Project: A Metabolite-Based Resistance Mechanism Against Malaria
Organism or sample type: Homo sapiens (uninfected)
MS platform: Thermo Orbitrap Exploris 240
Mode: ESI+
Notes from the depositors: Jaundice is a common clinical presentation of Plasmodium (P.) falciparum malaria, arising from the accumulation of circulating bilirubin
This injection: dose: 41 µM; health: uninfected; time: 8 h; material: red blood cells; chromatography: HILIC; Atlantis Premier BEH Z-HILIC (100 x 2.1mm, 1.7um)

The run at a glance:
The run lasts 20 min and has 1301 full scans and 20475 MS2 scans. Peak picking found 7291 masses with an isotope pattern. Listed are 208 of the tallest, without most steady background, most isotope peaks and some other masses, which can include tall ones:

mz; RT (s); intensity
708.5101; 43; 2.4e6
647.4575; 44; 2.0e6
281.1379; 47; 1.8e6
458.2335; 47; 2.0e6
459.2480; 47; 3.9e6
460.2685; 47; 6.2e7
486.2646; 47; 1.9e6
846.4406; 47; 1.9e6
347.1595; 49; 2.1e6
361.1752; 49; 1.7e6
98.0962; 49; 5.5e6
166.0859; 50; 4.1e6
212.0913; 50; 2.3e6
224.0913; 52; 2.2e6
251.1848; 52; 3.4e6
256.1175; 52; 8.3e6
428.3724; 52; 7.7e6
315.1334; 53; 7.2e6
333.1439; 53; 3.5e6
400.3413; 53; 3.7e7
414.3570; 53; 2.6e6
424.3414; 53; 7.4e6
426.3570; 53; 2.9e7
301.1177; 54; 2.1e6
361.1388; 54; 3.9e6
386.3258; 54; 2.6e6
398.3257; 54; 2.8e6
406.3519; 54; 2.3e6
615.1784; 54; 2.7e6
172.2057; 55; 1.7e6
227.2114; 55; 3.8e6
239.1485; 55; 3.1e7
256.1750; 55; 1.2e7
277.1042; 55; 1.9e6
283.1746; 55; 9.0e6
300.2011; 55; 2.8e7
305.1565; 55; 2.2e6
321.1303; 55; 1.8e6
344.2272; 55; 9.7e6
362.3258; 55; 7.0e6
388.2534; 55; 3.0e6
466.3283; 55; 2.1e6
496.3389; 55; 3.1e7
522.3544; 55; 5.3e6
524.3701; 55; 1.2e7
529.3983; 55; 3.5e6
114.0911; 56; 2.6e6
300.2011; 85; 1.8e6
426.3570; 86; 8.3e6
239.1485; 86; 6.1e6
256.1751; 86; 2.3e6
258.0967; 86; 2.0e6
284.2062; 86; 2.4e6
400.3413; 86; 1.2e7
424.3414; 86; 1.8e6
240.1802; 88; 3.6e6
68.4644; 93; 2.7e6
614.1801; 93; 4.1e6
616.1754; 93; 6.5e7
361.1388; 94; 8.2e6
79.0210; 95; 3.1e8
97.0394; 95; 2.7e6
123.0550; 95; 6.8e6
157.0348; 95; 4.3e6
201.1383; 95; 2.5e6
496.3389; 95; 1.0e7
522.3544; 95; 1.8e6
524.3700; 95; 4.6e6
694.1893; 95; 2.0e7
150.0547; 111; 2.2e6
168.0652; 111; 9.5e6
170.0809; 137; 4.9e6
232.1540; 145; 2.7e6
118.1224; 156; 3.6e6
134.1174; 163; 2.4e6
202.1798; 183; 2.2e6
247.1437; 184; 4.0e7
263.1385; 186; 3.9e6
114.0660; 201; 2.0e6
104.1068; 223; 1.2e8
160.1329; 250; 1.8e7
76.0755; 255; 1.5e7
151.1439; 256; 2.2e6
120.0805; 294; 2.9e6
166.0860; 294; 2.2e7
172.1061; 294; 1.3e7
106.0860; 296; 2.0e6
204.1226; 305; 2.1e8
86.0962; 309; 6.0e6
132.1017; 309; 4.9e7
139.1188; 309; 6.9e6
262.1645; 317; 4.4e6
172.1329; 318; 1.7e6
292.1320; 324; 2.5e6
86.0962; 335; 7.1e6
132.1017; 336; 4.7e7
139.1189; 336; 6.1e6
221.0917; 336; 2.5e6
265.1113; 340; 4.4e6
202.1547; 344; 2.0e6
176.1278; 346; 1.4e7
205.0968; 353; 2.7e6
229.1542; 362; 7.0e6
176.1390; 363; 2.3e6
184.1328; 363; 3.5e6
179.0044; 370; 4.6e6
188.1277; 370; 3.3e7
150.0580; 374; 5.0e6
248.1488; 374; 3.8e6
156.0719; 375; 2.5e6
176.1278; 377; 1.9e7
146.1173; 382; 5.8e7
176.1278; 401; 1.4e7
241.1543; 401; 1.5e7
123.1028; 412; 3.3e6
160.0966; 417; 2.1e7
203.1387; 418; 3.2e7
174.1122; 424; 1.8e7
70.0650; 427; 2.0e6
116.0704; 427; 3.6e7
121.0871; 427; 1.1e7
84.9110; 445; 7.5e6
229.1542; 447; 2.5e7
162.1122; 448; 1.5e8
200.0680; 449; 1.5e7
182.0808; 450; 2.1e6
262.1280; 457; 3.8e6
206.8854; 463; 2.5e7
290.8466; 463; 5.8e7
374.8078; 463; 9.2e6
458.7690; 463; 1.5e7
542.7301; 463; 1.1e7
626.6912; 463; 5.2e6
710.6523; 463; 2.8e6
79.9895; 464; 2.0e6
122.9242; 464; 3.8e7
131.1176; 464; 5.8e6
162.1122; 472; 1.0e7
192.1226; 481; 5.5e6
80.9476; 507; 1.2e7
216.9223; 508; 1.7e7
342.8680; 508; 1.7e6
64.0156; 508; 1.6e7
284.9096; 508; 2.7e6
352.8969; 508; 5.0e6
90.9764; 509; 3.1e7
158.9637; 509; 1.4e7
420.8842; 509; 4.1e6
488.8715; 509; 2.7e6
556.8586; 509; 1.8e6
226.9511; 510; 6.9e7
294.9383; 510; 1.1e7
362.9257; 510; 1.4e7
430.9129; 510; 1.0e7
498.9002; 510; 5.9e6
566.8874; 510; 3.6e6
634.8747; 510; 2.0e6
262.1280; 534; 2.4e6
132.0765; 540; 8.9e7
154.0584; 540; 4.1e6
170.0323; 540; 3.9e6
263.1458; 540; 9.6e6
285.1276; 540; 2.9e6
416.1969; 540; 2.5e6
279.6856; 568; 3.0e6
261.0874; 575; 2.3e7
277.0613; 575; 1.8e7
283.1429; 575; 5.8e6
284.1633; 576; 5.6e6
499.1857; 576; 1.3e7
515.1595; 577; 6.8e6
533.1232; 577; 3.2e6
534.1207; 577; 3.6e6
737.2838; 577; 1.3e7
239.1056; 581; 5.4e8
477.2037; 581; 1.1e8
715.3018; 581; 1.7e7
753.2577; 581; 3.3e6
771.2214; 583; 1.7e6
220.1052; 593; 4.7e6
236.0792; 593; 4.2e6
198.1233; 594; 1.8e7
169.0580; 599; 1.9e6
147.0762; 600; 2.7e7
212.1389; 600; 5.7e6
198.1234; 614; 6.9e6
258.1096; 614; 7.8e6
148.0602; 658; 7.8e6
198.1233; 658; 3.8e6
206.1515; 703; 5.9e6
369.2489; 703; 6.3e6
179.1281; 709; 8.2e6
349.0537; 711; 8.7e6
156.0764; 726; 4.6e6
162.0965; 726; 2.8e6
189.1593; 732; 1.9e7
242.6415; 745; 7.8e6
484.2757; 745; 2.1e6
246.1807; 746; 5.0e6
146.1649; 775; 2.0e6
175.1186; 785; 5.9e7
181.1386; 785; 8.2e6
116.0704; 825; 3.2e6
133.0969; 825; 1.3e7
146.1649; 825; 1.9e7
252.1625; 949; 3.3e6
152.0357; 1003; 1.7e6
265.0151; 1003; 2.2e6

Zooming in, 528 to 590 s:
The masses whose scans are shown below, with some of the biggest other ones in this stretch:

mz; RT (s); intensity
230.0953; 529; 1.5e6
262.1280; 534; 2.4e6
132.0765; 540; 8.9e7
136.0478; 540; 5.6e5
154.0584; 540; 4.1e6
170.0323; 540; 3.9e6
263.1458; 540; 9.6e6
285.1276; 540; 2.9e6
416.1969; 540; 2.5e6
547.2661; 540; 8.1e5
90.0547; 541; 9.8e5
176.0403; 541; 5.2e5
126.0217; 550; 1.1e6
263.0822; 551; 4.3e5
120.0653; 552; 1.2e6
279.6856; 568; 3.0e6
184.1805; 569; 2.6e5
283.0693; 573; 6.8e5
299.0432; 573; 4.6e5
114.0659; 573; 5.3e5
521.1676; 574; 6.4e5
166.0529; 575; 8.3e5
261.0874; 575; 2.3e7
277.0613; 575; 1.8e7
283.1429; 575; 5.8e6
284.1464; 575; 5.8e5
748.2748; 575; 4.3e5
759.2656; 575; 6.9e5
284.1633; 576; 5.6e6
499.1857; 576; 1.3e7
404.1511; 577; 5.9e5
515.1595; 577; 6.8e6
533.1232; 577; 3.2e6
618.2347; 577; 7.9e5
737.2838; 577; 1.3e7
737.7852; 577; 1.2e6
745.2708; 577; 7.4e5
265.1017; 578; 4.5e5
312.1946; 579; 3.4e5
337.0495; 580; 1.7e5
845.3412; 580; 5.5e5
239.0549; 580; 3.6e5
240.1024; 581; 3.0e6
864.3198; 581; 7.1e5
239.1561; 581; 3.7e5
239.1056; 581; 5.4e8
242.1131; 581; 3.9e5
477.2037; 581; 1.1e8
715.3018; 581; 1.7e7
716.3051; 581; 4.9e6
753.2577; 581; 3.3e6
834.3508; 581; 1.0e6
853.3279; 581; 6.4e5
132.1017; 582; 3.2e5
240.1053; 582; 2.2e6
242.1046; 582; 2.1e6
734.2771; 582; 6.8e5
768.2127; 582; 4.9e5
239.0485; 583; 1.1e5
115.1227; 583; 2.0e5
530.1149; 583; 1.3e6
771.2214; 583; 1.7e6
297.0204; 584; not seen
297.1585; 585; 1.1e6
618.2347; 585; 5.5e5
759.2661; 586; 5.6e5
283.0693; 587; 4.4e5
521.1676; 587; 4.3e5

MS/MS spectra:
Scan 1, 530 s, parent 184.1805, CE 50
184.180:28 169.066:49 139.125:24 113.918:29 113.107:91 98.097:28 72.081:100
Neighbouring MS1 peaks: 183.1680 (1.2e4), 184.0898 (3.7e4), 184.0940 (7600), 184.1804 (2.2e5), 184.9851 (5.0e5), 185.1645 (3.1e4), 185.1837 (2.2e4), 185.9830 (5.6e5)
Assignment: Composition C10H22N3+; not identified further. Confidence 0.99.
Peaks:
- 72.081 = C4H10N+ (C6H12N2 lost)
- 98.097 = C6H12N+ (C4H10N2 lost)
- 113.107 = C6H13N2+ (C4H9N lost)
- 184.180 = precursor

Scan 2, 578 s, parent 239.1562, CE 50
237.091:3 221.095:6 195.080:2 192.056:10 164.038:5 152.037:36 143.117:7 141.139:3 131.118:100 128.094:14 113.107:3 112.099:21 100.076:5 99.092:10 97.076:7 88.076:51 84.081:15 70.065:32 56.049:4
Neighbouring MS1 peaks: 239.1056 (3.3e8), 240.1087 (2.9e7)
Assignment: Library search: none. No confident formula. The spectrum may be mixed.

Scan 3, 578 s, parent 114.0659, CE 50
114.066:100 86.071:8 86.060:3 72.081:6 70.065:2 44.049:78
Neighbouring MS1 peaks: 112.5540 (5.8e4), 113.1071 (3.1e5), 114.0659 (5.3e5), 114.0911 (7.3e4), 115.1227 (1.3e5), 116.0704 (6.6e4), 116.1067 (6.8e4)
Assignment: [M+H]+ of C4H7N3O, probably Creatinine, CN1CC(=O)NC1=N. Confidence 0.87. Likely class: Carboxylic acids and derivatives.
Ranked candidates for C4H7N3O [M+H]+:
- Creatinine, CN1CC(=O)NC1=N 0.87
- other 0.13
Peaks:
- 44.049 = C2H6N+ (C2H2N2O lost)
- 86.071 = C3H8N3+ (CO lost)
- 114.066 = precursor

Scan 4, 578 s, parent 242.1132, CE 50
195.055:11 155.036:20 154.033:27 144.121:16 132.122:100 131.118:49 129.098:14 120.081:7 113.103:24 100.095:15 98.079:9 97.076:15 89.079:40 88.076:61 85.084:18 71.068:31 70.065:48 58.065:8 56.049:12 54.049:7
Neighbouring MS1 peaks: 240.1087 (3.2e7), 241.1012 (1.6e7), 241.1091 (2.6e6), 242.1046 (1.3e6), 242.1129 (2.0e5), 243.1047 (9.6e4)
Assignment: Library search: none. No confident formula. The spectrum may be mixed.

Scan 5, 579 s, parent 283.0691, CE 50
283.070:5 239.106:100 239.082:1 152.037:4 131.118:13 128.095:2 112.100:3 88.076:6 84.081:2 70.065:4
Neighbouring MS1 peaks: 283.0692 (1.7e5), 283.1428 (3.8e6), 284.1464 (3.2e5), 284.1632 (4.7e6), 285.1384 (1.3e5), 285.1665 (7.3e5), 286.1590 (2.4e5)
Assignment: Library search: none. No confident formula. The spectrum may be mixed.

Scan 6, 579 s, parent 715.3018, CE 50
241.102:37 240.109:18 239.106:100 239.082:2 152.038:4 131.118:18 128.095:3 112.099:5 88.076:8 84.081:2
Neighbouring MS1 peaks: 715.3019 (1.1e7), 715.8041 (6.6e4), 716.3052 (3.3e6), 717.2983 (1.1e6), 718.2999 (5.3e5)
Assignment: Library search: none. No confident formula.

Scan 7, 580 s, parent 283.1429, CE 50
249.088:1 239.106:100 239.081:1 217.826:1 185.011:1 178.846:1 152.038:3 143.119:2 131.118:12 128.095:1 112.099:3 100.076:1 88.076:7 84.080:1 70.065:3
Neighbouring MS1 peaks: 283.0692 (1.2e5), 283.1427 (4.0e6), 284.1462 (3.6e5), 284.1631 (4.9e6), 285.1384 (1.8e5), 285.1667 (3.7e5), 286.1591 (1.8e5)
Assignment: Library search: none. Ranked ion formulas (unconfirmed): C17H19N2O2+ 0.44.

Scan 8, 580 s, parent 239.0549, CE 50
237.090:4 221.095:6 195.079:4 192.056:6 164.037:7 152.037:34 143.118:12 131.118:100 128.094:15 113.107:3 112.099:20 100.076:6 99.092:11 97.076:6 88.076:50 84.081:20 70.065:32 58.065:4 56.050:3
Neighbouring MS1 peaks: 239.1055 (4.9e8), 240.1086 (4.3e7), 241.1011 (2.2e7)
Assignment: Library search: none. No confident formula. The spectrum may be mixed.

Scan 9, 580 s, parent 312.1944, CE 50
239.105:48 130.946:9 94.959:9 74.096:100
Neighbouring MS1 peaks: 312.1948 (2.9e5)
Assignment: Ion formula probably C20H26NO2+. A better scan would help confirm this. Confidence 0.88.
Ranked candidates for C20H25NO2 [M+H]+:
- 4-(diethylamino)-2,2-diphenylbutanoic acid, CCN(CC)CCC(C(=O)O)(c1ccccc1)c1ccccc1 0.12
- other 0.88
Peaks:
- 74.096 = C4H12N+

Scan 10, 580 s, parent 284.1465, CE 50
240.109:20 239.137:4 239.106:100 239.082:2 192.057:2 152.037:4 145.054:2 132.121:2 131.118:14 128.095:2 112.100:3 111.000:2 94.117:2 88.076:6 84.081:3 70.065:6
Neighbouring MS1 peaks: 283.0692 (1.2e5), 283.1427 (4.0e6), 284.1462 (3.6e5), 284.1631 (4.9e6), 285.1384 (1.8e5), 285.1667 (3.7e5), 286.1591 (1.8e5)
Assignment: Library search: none. No confident formula. The spectrum may be mixed.

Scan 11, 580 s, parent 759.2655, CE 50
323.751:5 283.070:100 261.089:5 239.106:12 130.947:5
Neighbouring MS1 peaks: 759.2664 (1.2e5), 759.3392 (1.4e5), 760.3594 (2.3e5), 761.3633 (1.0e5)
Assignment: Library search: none. Ranked ion formulas (unconfirmed): C39H49N2NaO6PS2+ 0.29. The spectrum may be mixed.

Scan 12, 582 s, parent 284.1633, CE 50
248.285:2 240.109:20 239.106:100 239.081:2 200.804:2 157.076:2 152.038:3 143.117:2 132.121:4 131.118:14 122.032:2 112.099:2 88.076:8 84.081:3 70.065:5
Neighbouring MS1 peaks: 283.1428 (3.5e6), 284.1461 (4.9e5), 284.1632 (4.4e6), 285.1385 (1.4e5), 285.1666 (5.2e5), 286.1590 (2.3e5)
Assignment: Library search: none. Ranked ion formulas (unconfirmed): C10H26N3O4S+ 0.69; C18H22NO2+ 0.31. Top candidate: [M+H]+ of C10H25N3O4S. Assuming C10H26N3O4S+: assigned product ions: 239.106 C8H19N2O4S+, 131.118 C6H15N2O+, 88.076 C4H10NO+, 70.065 C4H8N+. Neutral losses: C2H7N to 239.106.

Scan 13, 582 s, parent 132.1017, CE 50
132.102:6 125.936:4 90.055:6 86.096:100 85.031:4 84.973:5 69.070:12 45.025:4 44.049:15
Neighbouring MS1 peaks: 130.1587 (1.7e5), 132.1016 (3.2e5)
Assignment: [M+H]+ of C6H13NO2; probably Leucine, CC(C)CC(N)C(=O)O or a near isomer. Confidence 0.81. Likely class: Carboxylic acids and derivatives.
Peaks:
- 44.049 = C2H6N+ (C4H8O2 lost)
- 69.070 = C5H9+ (CH5NO2 lost)
- 86.096 = C5H12N+ (CH2O2 lost)
- 90.055 = C3H8NO2+ (C3H6 lost)
- 132.102 = precursor

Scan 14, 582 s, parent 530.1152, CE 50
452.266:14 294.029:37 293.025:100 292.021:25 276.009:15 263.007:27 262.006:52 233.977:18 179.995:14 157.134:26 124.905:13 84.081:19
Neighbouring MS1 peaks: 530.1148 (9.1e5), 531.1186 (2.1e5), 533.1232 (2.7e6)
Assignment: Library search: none. No confident formula.

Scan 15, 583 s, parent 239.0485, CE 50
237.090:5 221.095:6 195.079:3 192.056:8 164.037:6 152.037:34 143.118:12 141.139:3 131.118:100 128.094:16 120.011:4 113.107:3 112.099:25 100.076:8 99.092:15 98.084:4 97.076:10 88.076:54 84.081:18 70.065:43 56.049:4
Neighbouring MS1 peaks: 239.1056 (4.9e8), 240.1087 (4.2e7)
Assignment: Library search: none. No confident formula. The spectrum may be mixed.

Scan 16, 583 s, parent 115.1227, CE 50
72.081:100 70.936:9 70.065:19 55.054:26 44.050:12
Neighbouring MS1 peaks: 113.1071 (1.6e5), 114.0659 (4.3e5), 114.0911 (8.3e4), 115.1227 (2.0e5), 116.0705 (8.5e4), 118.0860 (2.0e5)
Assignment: Likely formula C6H14N2 ([M+H]+, ion C6H15N2+). Confidence 0.74.
Ranked candidates for C6H14N2 [M+H]+:
- 2,4,5-trimethylimidazolidine, CC1NC(C)C(C)N1 0.05
- 2-methyl-1,3-diazepane, CC1NCCCCN1 0.04
- N'-ethenylbutane-1,4-diamine, C=CNCCCCN 0.04
- 2-(aziridin-1-yl)-2-methylpropan-1-amine, CC(C)(CN)N1CC1 0.03
- other 0.84
Peaks:
- 44.050 = C2H6N+ (C4H9N lost)
- 55.054 = C4H7+ (C2H8N2 lost)
- 70.065 = C4H8N+ (C2H7N lost)
- 72.081 = C4H10N+ (C2H5N lost)

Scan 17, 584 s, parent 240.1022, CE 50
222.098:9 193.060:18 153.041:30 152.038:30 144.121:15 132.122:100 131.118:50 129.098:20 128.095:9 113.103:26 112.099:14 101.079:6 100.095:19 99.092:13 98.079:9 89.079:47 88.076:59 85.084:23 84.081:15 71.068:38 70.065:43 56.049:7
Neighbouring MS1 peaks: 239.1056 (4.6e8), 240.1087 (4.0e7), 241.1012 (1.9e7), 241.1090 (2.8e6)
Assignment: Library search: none. No confident formula. The spectrum may be mixed.

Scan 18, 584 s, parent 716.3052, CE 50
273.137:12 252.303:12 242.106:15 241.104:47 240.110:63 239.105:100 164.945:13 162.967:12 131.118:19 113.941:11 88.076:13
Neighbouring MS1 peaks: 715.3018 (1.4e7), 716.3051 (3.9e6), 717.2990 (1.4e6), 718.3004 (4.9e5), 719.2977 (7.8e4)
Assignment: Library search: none. No confident formula.

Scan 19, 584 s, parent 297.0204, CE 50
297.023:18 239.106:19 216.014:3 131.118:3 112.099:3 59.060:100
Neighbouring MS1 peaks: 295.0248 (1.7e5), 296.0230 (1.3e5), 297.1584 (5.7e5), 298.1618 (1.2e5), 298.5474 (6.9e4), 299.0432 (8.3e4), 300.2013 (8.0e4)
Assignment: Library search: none. Ranked ion formulas (unconfirmed): C8H13N2O6S2+ 0.11.

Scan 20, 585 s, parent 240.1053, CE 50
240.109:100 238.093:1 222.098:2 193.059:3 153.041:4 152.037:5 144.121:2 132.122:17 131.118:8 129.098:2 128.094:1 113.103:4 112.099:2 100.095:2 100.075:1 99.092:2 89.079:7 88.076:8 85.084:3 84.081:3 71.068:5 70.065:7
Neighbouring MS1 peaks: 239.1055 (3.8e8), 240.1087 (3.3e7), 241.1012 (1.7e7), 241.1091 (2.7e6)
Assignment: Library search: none. No confident formula. The spectrum may be mixed.

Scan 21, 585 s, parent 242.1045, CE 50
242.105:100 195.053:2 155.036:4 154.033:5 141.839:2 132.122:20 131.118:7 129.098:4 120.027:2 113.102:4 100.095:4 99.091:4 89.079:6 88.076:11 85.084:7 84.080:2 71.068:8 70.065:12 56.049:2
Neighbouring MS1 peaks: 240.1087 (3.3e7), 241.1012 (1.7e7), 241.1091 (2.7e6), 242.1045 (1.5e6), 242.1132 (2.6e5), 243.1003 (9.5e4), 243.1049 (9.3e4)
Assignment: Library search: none. No confident formula.

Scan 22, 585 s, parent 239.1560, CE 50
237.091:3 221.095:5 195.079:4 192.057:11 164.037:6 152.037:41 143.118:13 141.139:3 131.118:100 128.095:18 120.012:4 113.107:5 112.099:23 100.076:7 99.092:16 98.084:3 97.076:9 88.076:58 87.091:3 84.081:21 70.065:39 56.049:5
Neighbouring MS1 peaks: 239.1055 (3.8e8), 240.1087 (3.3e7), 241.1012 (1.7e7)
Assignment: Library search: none. No confident formula. The spectrum may be mixed.

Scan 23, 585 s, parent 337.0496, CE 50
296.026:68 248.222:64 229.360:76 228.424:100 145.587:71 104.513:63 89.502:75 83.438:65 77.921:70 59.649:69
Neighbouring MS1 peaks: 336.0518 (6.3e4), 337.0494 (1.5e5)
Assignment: Ion formula probably C20H11ClN2Na+. This ion alone may not settle the call. Much of the strong signal is not assigned to this ion.

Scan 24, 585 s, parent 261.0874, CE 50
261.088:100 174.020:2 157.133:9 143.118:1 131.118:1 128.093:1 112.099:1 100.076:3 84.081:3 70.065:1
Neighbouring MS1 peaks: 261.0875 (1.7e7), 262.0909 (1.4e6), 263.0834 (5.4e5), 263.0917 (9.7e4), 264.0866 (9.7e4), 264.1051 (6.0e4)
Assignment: C8H18N2O4S, seen as [M+Na]+; assigned to 4-(2-Hydroxyethyl)-1-piperazineethanesulfonic acid, O=S(=O)(O)CCN1CCN(CCO)CC1. Confidence 0.98. Likely class: Diazinanes.
Ranked candidates for C8H18N2O4S [M+Na]+:
- 4-(2-Hydroxyethyl)-1-piperazineethanesulfonic acid, O=S(=O)(O)CCN1CCN(CCO)CC1 0.98
- other 0.02
Peaks:
- 70.065 = C4H8N+ (C4H10NNaO4S lost)
- 84.081 = C5H10N+ (C3H8NNaO4S lost)
- 100.076 = C5H10NO+ (C3H8NNaO3S lost)
- 131.118 = C6H15N2O+ (piece *N1CCN(CCO)CC1)
- 143.118 = C7H15N2O+ (piece *CN1CCN(CCO)CC1)
- 157.133 = C8H17N2O+ (piece *CCN1CCN(CCO)CC1)
- 174.020 = C4H9NNaO3S+ (C4H9NO lost)
- 261.088 = precursor

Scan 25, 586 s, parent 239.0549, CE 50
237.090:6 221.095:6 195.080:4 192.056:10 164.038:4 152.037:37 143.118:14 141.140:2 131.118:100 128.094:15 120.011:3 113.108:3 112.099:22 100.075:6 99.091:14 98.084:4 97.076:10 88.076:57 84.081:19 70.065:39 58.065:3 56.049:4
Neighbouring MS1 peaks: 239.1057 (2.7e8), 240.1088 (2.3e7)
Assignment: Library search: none. No confident formula. The spectrum may be mixed.

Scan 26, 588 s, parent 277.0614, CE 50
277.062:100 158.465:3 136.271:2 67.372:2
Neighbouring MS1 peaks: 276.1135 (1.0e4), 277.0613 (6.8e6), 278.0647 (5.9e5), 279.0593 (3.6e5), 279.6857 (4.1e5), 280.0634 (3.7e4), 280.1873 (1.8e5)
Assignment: Appears at about the same time as scan 24, and together they fit one molecule, C8H18N2O4S, as [M+Na]+ there and [M+K]+ here. So this ion is probably C8H18KN2O4S+.

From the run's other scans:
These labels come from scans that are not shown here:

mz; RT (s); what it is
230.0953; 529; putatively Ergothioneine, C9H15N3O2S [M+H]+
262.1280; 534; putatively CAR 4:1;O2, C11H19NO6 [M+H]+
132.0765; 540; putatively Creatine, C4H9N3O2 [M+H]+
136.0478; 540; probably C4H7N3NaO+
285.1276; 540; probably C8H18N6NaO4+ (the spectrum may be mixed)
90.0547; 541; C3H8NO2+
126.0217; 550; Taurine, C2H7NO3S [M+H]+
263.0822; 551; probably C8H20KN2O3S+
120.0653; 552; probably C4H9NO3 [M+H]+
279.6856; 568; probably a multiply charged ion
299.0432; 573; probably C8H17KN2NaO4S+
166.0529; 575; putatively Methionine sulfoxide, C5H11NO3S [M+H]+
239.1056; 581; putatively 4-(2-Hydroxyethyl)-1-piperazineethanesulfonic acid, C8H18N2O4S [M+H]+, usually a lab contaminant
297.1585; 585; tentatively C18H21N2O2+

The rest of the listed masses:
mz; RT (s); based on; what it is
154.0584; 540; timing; probably [M+Na]+ of the molecule that gives 132.0765 (putatively Creatine)
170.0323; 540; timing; probably [M+K]+ of the molecule that gives 132.0765 (putatively Creatine)
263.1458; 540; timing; probably [2M+H]+ of the molecule that gives 132.0765 (putatively Creatine)
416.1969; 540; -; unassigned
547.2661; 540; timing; probably [2M+Na]+ of the molecule that gives 285.1276 (C8H18N6O4)
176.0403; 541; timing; probably [M+2Na-H]+ of the molecule that gives 132.0765 (putatively Creatine)
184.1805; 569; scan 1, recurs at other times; C10H22N3+ (perhaps background, or a peak's tail)
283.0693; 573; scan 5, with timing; probably [M+2Na-H]+ of the molecule that gives 261.0874 (C8H18N2O4S), usually a lab contaminant
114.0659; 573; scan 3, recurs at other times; likely Creatinine, C4H7N3O [M+H]+ (perhaps background, or a peak's tail)
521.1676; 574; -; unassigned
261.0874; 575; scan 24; 4-(2-Hydroxyethyl)-1-piperazineethanesulfonic acid, C8H18N2O4S [M+Na]+, usually a lab contaminant
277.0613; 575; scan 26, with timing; probably [M+K]+ of the molecule that gives 261.0874 (C8H18N2O4S), usually a lab contaminant
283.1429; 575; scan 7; unassigned
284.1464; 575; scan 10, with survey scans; probably an isotope peak of 283.1429
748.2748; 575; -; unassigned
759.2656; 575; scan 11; unassigned
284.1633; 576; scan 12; unassigned
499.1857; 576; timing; probably [2M+Na]+ of the molecule that gives 261.0874 (C8H18N2O4S), usually a lab contaminant
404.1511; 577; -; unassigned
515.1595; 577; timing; probably [2M+K]+ of the molecule that gives 261.0874 (C8H18N2O4S), usually a lab contaminant
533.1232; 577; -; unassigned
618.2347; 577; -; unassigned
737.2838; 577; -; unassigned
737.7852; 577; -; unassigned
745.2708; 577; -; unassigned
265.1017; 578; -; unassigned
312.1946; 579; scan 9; tentatively C20H26NO2+
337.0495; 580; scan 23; tentatively C20H11ClN2Na+ (the spectrum may be mixed)
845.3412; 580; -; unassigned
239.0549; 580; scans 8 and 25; unassigned
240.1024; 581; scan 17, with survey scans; probably an isotope peak of 239.1056
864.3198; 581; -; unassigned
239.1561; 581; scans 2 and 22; unassigned
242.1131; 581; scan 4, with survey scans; probably an isotope peak of 239.1056
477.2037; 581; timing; probably [2M+H]+ of the molecule that gives 239.1056 (C8H18N2O4S), usually a lab contaminant
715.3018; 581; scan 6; unassigned
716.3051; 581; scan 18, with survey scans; probably an isotope peak of 715.3018
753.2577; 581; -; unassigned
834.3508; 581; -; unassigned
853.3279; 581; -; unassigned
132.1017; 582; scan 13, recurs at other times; likely Leucine or an isomer, C6H13NO2 [M+H]+ (perhaps background, or a peak's tail)
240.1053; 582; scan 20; unassigned
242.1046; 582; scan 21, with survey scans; probably an isotope peak of 239.1056
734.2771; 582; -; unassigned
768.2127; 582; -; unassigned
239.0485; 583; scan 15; unassigned
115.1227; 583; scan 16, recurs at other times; probably C6H14N2 [M+H]+ (perhaps background, or a peak's tail)
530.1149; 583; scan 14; unassigned
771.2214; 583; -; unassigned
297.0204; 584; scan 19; unassigned
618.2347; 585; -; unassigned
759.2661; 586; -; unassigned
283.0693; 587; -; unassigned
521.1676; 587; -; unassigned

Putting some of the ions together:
- At 540 s, 5 masses probably come from one molecule, putatively Creatine (C4H9N3O2): 132.0765 [M+H]+, 154.0584 [M+Na]+, 170.0323 [M+K]+, 176.0403 [M+2Na-H]+ and 263.1458 [2M+H]+.
- At 540 s, 2 masses probably come from one molecule, C8H18N6O4: 285.1276 [M+Na]+ and 547.2661 [2M+Na]+.
- At 575 s, 5 masses probably come from one molecule, 4-(2-Hydroxyethyl)-1-piperazineethanesulfonic acid (C8H18N2O4S), usually a lab contaminant: 261.0874 [M+Na]+, 277.0613 [M+K]+, 283.0693 [M+2Na-H]+, 499.1857 [2M+Na]+ and 515.1595 [2M+K]+.
- At 581 s, 2 masses probably come from one molecule, putatively 4-(2-Hydroxyethyl)-1-piperazineethanesulfonic acid (C8H18N2O4S), usually a lab contaminant: 239.1056 [M+H]+ and 477.2037 [2M+H]+.